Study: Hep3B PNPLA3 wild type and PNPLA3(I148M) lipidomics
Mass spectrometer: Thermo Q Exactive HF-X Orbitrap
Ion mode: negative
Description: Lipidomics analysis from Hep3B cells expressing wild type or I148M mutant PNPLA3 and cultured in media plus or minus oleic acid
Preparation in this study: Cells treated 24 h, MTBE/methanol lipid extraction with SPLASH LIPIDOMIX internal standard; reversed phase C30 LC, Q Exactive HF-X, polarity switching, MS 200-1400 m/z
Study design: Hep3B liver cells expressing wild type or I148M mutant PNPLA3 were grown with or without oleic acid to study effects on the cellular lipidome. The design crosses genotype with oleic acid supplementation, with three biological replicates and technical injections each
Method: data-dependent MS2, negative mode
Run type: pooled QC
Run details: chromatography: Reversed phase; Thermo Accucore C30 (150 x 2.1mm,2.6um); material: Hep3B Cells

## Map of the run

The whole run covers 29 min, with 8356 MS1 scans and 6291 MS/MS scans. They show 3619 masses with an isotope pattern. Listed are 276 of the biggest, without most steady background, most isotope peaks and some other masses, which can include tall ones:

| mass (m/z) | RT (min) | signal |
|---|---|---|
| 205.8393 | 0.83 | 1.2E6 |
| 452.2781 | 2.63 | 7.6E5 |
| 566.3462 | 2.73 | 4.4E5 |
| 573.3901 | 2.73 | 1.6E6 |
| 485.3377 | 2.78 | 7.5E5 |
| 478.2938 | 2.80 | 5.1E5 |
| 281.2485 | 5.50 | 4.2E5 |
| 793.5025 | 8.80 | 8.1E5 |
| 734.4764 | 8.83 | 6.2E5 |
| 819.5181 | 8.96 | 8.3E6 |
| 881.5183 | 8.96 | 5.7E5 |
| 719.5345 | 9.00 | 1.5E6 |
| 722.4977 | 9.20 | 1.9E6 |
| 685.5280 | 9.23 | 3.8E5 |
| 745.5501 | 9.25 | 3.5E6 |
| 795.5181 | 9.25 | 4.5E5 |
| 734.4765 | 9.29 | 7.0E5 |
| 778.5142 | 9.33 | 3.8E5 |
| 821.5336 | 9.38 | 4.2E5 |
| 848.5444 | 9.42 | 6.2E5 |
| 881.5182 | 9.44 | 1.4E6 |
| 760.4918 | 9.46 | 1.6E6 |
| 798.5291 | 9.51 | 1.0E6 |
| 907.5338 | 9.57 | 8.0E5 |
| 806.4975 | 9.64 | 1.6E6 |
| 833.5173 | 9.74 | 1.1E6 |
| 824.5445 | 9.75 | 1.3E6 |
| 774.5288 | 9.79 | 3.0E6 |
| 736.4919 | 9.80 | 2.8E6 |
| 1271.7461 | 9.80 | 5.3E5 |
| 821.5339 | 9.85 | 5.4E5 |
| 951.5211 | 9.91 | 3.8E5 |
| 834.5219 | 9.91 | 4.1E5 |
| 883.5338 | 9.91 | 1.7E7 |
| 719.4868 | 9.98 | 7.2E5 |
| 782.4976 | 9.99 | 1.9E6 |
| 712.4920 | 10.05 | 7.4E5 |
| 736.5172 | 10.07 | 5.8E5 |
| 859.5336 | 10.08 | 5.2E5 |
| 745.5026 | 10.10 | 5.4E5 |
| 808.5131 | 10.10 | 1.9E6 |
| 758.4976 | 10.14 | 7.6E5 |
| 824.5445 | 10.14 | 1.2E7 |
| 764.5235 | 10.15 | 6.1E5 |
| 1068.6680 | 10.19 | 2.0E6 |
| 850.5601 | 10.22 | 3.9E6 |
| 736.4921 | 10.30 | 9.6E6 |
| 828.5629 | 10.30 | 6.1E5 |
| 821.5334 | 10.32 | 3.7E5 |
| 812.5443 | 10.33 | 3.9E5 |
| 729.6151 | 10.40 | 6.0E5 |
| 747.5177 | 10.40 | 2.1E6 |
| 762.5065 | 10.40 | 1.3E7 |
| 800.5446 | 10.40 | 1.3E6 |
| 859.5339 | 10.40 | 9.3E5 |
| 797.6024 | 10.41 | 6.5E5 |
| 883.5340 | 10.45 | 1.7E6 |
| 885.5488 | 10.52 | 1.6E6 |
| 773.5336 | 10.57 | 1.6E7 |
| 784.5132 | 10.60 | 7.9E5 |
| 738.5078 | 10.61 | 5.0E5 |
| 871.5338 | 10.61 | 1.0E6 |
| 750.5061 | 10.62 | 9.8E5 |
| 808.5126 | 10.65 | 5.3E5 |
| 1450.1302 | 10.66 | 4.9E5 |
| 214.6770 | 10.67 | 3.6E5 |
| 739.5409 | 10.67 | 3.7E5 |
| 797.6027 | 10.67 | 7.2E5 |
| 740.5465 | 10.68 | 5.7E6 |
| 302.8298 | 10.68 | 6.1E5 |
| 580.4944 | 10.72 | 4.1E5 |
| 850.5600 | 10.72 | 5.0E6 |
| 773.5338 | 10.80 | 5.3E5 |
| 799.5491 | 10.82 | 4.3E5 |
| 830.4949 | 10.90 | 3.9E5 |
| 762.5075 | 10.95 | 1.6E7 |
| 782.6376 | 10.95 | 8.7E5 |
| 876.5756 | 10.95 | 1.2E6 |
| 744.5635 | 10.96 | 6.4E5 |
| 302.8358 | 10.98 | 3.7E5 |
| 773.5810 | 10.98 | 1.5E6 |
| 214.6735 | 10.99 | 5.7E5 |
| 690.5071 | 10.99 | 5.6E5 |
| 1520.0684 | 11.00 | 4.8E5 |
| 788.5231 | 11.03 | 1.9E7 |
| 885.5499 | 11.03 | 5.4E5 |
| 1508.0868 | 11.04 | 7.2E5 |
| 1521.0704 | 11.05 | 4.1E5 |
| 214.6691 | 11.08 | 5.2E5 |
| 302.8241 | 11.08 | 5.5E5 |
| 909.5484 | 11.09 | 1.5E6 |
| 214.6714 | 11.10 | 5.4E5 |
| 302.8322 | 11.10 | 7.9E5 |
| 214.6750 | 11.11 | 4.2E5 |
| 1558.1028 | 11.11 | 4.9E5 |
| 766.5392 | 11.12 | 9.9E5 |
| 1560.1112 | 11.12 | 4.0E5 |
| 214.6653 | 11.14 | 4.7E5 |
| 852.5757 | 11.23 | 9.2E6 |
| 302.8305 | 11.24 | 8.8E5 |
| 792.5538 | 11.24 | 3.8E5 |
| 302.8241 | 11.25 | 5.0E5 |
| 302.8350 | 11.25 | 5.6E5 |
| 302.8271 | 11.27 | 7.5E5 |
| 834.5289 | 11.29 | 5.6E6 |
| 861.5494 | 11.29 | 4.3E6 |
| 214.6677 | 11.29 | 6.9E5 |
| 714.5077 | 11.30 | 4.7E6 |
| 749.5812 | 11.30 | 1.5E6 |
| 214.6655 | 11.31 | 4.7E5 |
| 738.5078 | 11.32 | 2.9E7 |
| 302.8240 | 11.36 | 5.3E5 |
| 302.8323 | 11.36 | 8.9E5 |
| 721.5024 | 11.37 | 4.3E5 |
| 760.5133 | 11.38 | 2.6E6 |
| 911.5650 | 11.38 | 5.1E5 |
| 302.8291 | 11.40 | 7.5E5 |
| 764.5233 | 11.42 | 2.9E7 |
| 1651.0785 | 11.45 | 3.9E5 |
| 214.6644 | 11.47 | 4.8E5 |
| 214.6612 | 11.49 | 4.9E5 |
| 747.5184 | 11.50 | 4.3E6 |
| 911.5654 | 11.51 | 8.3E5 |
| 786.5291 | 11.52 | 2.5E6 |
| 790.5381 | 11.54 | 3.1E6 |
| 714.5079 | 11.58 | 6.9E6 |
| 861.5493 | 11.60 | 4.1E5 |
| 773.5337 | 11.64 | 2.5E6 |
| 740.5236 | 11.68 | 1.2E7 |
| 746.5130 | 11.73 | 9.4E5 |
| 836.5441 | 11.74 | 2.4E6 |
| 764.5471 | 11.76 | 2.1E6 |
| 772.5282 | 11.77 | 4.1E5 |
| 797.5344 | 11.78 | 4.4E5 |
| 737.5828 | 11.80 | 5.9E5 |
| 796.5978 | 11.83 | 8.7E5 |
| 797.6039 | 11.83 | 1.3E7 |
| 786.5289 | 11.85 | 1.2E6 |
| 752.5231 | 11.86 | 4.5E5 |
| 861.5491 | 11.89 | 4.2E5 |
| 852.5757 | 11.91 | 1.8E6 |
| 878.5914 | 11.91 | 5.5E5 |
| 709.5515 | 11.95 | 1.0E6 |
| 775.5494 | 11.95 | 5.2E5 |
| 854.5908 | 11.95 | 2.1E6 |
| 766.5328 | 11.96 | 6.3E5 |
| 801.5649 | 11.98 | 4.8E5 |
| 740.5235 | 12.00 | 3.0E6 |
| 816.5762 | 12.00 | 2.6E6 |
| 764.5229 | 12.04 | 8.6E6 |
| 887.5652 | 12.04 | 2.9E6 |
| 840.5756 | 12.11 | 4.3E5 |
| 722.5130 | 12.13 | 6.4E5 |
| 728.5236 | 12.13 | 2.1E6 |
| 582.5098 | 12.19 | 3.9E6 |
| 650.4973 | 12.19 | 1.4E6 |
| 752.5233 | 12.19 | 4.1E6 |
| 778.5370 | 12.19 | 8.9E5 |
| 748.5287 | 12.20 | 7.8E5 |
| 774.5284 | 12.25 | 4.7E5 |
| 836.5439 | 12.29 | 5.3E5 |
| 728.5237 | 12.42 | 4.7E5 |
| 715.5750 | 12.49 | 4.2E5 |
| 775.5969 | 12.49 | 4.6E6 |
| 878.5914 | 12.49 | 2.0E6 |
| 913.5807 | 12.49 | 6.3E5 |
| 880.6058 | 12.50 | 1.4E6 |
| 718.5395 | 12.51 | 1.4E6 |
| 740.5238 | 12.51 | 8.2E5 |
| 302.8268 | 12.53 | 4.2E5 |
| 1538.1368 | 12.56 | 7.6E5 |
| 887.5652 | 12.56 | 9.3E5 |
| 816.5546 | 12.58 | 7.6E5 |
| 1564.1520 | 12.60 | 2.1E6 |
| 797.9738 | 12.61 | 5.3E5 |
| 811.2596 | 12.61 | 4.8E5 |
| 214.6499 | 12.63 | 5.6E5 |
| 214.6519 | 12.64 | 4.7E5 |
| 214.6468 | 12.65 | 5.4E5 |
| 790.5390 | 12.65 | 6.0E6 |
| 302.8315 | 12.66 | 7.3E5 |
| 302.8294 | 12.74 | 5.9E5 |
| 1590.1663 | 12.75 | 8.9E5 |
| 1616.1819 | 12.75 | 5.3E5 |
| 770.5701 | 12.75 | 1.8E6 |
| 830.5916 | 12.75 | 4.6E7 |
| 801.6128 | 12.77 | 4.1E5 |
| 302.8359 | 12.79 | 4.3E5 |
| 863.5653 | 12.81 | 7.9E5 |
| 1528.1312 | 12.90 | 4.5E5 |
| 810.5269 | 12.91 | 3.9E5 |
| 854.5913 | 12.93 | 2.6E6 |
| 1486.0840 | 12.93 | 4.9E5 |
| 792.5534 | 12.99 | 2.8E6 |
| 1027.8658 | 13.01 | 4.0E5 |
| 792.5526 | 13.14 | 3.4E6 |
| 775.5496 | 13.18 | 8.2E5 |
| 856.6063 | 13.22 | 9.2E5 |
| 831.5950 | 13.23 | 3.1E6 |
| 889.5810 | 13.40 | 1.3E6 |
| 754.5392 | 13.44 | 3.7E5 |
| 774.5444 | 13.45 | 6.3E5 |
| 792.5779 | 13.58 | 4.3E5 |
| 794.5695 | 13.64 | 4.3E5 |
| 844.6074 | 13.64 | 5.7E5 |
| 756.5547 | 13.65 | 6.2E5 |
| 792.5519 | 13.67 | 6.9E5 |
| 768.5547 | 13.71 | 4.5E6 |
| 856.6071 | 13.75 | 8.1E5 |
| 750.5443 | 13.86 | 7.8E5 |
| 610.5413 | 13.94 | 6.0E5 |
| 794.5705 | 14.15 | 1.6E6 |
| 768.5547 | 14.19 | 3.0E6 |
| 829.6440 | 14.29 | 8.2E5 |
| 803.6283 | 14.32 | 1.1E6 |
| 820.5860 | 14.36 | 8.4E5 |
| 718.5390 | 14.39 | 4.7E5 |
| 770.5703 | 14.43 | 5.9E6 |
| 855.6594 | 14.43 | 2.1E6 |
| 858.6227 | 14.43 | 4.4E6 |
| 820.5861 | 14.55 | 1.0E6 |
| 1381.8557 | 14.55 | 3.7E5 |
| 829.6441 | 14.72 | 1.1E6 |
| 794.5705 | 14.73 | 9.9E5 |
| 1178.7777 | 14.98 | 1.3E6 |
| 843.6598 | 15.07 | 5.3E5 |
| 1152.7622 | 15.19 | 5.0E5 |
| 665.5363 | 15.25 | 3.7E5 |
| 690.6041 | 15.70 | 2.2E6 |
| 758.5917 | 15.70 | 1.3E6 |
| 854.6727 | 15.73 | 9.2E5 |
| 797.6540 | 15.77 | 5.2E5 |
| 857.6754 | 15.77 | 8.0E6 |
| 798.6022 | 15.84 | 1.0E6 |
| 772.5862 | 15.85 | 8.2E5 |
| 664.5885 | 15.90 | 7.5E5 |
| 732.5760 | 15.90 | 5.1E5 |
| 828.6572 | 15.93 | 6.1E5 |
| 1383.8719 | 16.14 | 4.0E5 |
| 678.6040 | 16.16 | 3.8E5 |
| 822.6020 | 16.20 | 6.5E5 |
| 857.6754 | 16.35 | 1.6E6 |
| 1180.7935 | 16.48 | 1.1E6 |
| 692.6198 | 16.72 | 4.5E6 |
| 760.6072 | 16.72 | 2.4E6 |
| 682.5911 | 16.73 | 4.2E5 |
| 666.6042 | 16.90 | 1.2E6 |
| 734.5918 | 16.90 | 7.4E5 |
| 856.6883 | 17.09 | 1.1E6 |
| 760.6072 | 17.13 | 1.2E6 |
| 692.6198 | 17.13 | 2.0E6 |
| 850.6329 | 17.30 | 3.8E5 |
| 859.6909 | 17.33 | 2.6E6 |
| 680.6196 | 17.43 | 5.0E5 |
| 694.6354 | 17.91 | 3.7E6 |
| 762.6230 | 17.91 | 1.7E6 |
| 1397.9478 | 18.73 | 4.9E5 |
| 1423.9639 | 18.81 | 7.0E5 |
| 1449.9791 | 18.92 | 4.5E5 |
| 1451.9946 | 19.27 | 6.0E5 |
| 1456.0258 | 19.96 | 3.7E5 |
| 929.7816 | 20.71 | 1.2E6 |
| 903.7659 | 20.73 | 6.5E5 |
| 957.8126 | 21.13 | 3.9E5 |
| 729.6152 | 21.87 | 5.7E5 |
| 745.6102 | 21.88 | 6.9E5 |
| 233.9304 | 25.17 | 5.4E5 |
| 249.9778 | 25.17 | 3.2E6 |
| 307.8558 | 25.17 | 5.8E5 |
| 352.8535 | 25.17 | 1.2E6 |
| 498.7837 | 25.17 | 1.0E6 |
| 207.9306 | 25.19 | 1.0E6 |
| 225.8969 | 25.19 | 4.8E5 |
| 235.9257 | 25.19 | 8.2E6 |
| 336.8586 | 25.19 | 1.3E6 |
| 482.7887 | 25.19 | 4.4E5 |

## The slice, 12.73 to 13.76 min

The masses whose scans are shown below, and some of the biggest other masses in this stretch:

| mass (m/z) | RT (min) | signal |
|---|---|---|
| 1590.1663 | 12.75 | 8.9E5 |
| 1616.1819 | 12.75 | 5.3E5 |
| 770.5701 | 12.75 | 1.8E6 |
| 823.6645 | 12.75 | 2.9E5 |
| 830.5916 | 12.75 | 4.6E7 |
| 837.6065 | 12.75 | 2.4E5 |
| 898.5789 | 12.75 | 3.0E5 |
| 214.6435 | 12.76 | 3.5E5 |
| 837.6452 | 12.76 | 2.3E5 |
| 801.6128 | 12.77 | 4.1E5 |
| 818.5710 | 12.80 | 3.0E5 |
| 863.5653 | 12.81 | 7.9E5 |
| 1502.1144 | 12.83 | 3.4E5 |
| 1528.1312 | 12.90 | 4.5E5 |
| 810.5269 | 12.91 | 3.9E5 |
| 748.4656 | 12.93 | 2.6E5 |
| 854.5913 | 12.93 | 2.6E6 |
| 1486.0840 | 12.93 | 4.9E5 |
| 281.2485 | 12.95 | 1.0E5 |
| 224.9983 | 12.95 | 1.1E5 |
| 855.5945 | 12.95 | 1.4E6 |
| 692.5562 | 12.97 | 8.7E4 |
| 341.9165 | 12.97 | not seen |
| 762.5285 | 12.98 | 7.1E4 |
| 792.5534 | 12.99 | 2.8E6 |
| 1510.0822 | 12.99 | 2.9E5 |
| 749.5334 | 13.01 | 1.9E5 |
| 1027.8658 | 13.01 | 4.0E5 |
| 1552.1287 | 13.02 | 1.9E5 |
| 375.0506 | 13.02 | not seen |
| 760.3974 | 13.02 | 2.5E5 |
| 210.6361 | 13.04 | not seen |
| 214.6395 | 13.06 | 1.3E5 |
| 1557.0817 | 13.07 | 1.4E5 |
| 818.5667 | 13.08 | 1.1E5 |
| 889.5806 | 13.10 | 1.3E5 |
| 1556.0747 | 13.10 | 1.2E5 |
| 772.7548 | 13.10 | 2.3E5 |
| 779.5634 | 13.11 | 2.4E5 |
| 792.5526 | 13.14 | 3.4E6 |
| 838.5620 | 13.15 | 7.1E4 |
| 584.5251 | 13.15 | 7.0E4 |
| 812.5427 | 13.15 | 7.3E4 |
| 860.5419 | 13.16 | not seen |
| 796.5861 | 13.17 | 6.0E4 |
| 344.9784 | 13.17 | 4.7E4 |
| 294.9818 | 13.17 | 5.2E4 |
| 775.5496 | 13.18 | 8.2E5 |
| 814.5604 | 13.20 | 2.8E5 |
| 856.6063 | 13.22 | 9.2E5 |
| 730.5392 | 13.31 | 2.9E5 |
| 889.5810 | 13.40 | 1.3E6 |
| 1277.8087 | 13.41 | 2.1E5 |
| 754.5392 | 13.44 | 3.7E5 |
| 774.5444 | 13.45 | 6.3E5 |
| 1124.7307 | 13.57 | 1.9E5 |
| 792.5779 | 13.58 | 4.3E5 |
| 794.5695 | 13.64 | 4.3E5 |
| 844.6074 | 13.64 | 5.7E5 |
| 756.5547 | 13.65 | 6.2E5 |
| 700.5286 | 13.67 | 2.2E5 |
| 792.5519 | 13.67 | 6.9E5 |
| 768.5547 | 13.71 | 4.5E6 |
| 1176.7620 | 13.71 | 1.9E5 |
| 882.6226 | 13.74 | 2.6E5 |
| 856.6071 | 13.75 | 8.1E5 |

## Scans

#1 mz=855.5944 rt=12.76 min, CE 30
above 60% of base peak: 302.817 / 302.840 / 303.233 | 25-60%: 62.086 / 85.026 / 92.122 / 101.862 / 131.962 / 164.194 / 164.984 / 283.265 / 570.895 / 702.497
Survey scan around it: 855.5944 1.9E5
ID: Best ion formula, uncertain: C47H85NO10P-. What was isolated is the M+1 isotope of that ion.

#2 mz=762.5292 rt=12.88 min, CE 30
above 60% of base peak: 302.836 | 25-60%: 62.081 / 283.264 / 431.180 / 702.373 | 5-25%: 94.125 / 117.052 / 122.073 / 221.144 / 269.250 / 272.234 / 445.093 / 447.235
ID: Best ion formula, uncertain: C40H77NO10P-. Some main peaks are unassigned, so the spectrum may be mixed.

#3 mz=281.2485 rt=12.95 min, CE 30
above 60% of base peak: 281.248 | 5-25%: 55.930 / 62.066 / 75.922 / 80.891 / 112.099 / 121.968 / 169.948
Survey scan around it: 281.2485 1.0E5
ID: Best ion formula, uncertain: C18H33O2-. Possibly formed in the source.

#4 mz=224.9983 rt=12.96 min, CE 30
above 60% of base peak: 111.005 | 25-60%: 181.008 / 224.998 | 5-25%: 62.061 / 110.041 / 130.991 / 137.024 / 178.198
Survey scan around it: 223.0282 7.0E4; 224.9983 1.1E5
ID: Mass differences fit CO2 to 181.008.

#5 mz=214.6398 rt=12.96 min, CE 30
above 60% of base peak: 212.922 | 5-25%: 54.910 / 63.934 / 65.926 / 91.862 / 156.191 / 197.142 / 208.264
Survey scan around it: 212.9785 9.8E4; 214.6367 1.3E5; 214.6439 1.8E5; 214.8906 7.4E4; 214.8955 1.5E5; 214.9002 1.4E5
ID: Reads as inorganic or metal-containing ion.

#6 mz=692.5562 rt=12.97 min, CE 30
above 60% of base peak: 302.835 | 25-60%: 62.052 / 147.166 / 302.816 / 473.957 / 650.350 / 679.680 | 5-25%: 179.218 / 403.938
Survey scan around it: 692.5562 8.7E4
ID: Reads as inorganic or metal-containing ion.

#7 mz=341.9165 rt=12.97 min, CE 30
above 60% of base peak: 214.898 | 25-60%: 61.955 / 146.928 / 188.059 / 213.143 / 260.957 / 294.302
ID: Reads as inorganic or metal-containing ion.

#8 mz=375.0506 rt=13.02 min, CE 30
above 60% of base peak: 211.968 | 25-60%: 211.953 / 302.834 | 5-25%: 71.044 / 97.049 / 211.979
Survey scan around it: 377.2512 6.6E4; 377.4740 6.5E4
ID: Reads as inorganic or metal-containing ion.

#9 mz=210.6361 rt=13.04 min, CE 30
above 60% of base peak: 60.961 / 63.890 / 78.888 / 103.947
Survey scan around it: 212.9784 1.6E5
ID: Reads as inorganic or metal-containing ion.

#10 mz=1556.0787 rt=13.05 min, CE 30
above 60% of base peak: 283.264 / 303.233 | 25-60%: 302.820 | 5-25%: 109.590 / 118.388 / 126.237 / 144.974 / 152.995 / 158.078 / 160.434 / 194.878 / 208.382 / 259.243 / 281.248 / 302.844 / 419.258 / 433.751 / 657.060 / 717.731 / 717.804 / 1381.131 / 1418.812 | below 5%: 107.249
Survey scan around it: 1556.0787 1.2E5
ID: Best ion formula, uncertain: C86H157O19P2-.
Fragment ions: 419.258 C28H35O3-; 303.233 C20H31O2-; 283.264 C18H35O2-; 281.248 C18H33O2-; 259.243 C19H31-; 152.995 C3H6O5P-

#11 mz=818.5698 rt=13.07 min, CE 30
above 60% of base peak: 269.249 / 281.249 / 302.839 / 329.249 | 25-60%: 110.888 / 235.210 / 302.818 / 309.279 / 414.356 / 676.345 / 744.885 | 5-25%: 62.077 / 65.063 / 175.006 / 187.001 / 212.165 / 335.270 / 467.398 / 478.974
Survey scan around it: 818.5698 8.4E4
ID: A weak lead: PE 42:6, C47H82NO8P, [M-H]-.

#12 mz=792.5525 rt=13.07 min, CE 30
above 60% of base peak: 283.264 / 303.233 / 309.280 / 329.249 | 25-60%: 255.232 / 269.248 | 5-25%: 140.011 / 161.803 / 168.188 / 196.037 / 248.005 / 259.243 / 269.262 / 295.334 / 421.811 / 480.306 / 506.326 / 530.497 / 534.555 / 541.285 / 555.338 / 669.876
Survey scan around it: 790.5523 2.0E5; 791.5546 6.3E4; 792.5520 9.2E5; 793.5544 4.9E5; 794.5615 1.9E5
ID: PE 40:5, C45H80NO8P, [M-H]-; phosphatidylethanolamine by its class-specific fragments.
Fragment ions: 506.326 C25H49NO7P-; 329.249 C22H33O2-; 309.280 C20H37O2-; 303.233 C20H31O2-; 283.264 C18H35O2-; 269.248 C17H33O2-; 259.243 C19H31-; 255.232 C16H31O2-; 196.037 C5H11NO5P-; 140.011 C2H7NO4P-

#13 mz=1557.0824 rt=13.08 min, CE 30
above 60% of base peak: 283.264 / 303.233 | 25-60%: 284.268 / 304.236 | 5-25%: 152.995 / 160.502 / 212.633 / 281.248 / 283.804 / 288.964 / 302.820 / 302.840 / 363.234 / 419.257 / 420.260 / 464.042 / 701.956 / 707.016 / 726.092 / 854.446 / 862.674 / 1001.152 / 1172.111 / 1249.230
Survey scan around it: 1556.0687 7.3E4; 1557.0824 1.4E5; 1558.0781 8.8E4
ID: Probably CL 76:5, C85H156O17P2, as [M+HCOO]-. What was isolated is the M+1 isotope of that ion.

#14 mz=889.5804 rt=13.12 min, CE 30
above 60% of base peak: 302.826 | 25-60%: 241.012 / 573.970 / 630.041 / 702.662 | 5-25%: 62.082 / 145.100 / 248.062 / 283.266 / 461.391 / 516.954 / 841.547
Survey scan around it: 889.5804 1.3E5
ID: Best ion formula, uncertain: C47H86O13P-. Some main peaks are unassigned, so the spectrum may be mixed.

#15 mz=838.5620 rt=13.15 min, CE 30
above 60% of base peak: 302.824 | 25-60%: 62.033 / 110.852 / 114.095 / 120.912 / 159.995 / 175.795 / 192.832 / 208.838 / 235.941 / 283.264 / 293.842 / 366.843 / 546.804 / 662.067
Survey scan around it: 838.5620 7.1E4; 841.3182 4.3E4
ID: Best ion formula, uncertain: C46H81NO10P-. This ion alone may not settle the call. Some main peaks are unassigned, so the spectrum may be mixed.

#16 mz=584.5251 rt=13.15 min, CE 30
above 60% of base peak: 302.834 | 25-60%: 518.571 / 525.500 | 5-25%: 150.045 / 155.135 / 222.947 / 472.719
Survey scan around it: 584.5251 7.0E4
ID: Reads as inorganic or metal-containing ion.

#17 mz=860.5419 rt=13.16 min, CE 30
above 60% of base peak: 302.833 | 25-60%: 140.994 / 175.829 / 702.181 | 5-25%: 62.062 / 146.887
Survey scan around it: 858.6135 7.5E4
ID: Best ion formula, uncertain: C46H80NNaO10P-. This ion alone may not settle the call. Some main peaks are unassigned, so the spectrum may be mixed.

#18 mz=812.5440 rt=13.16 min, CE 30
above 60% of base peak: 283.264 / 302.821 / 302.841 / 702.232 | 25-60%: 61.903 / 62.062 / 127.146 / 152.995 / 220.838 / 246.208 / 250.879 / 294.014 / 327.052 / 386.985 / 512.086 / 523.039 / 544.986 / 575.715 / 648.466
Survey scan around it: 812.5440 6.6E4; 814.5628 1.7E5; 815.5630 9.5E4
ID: Best ion formula, uncertain: C44H79NO10P-. Some main peaks are unassigned, so the spectrum may be mixed.

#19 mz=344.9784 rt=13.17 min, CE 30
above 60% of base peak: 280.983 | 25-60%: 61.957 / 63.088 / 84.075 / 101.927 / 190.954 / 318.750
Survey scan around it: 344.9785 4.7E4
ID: Reads as inorganic or metal-containing ion.

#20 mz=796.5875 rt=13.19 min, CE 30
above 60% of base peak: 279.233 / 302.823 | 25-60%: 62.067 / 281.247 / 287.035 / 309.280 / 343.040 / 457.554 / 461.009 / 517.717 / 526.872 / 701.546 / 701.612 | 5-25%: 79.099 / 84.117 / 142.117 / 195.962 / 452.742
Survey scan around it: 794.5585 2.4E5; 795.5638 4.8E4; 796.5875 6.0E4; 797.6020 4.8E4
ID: Best ion formula, uncertain: C45H83NO8P-.

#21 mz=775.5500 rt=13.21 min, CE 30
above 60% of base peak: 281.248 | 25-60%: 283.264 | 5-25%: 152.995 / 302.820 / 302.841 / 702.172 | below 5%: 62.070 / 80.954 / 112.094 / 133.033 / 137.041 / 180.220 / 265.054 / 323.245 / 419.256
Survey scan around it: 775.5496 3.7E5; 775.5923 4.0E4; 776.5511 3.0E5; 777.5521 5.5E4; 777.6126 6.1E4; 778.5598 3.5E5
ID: [M-H]- of PG 18:0_18:1, C42H81O10P (rule-based lipid annotation).
Fragment ions: 419.256 C21H40O6P-; 283.264 C18H35O2-; 281.248 C18H33O2-

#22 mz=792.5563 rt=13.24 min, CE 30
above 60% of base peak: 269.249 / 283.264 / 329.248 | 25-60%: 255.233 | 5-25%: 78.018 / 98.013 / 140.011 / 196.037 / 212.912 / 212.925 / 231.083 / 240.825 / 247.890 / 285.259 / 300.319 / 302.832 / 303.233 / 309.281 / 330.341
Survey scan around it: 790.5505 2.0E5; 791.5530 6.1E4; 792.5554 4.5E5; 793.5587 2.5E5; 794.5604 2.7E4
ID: PE 18:0_22:5, C45H80NO8P, [M-H]-; phosphatidylethanolamine by its class-specific fragments. Chain lengths come from the fragments; sn-positions and double-bond positions are open.
Fragment ions: 329.248 C22H33O2-; 303.233 C20H31O2-; 285.259 C21H33-; 283.264 C18H35O2-; 269.249 C17H33O2-; 255.233 C16H31O2-; 196.037 C5H11NO5P-; 140.011 C2H7NO4P-

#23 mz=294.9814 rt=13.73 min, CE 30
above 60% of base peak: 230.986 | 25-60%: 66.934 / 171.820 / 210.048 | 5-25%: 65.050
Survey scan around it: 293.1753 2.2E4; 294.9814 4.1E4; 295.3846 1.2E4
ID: Reads as inorganic or metal-containing ion.

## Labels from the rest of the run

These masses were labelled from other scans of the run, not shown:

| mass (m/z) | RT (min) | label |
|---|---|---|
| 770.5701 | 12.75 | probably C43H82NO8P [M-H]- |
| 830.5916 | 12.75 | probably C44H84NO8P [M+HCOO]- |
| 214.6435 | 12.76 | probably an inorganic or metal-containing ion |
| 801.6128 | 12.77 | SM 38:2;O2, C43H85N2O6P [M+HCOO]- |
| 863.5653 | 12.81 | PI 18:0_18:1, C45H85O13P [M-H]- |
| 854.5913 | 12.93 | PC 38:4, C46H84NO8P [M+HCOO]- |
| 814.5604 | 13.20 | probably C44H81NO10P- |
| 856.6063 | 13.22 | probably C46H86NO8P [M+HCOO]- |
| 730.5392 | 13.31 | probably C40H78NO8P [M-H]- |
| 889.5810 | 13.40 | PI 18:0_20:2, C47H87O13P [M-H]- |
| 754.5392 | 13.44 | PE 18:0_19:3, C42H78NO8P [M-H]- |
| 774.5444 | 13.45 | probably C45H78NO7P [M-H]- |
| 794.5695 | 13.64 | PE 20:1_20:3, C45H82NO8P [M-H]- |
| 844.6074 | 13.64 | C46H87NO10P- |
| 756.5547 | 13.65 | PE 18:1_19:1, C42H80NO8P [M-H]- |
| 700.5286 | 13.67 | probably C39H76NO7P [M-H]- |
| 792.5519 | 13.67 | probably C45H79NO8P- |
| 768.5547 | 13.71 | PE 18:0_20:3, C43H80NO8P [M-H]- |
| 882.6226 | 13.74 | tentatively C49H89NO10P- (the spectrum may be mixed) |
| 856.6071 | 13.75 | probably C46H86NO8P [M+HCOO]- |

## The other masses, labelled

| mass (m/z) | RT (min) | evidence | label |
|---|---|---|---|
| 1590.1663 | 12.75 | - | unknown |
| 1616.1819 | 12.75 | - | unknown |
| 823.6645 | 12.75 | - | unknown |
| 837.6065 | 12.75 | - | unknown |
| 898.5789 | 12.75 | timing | probably [M+HCOO+HCOONa]- of the molecule that gives 830.5916 (C44H84NO8P) |
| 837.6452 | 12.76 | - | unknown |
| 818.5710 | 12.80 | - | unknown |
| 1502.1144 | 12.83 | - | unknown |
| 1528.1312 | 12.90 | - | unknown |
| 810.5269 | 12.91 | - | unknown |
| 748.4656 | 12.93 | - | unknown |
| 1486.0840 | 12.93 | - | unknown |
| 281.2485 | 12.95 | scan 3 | tentatively C18H33O2- |
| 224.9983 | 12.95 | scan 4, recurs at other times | unknown (perhaps background, or a peak's tail) |
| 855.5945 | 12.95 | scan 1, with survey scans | probably an isotope peak of 854.5913 |
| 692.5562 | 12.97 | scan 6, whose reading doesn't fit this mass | unknown |
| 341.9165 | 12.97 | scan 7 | probably an inorganic or metal-containing ion (not in the survey scan, so doubtful) |
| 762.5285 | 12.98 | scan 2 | tentatively C40H77NO10P- (the spectrum may be mixed) |
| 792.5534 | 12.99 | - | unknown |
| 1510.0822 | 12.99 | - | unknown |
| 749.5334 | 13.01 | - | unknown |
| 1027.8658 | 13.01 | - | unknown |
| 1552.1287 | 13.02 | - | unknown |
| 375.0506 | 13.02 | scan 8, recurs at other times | probably an inorganic or metal-containing ion (not in the survey scan, so doubtful) (perhaps background, or a peak's tail) |
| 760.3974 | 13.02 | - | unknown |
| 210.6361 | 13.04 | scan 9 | probably an inorganic or metal-containing ion (not in the survey scan, so doubtful) |
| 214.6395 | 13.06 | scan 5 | probably an inorganic or metal-containing ion |
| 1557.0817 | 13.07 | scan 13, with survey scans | probably an isotope peak of 1556.0747 |
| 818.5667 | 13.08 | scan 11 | tentatively PE 42:6, C47H82NO8P [M-H]- |
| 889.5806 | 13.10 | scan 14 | tentatively C47H86O13P- (the spectrum may be mixed) |
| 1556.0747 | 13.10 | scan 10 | tentatively C86H157O19P2- |
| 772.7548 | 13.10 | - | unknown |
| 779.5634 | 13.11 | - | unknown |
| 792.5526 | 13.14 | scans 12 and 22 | PE 40:5, C45H80NO8P [M-H]- |
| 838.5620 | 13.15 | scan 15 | tentatively C46H81NO10P- (the spectrum may be mixed) |
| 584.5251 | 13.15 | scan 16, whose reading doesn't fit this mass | unknown |
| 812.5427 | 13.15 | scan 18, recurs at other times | tentatively C44H79NO10P- (the spectrum may be mixed) (perhaps background, or a peak's tail) |
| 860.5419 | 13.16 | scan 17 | tentatively C46H80NNaO10P- (the spectrum may be mixed) (not in the survey scan, so doubtful) |
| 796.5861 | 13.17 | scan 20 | tentatively C45H83NO8P- |
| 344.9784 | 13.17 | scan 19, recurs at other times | probably an inorganic or metal-containing ion (perhaps background, or a peak's tail) |
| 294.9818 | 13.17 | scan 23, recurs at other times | probably an inorganic or metal-containing ion (perhaps background, or a peak's tail) |
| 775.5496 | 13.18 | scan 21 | PG 18:0_18:1 or its isomer BMP, C42H81O10P [M-H]- |
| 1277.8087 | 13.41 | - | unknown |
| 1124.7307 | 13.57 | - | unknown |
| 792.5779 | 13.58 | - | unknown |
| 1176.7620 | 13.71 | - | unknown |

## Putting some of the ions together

- At 12.75 min, 2 masses probably come from one molecule, C44H84NO8P: 830.5916 [M+HCOO]- and 898.5789 [M+HCOO+HCOONa]-.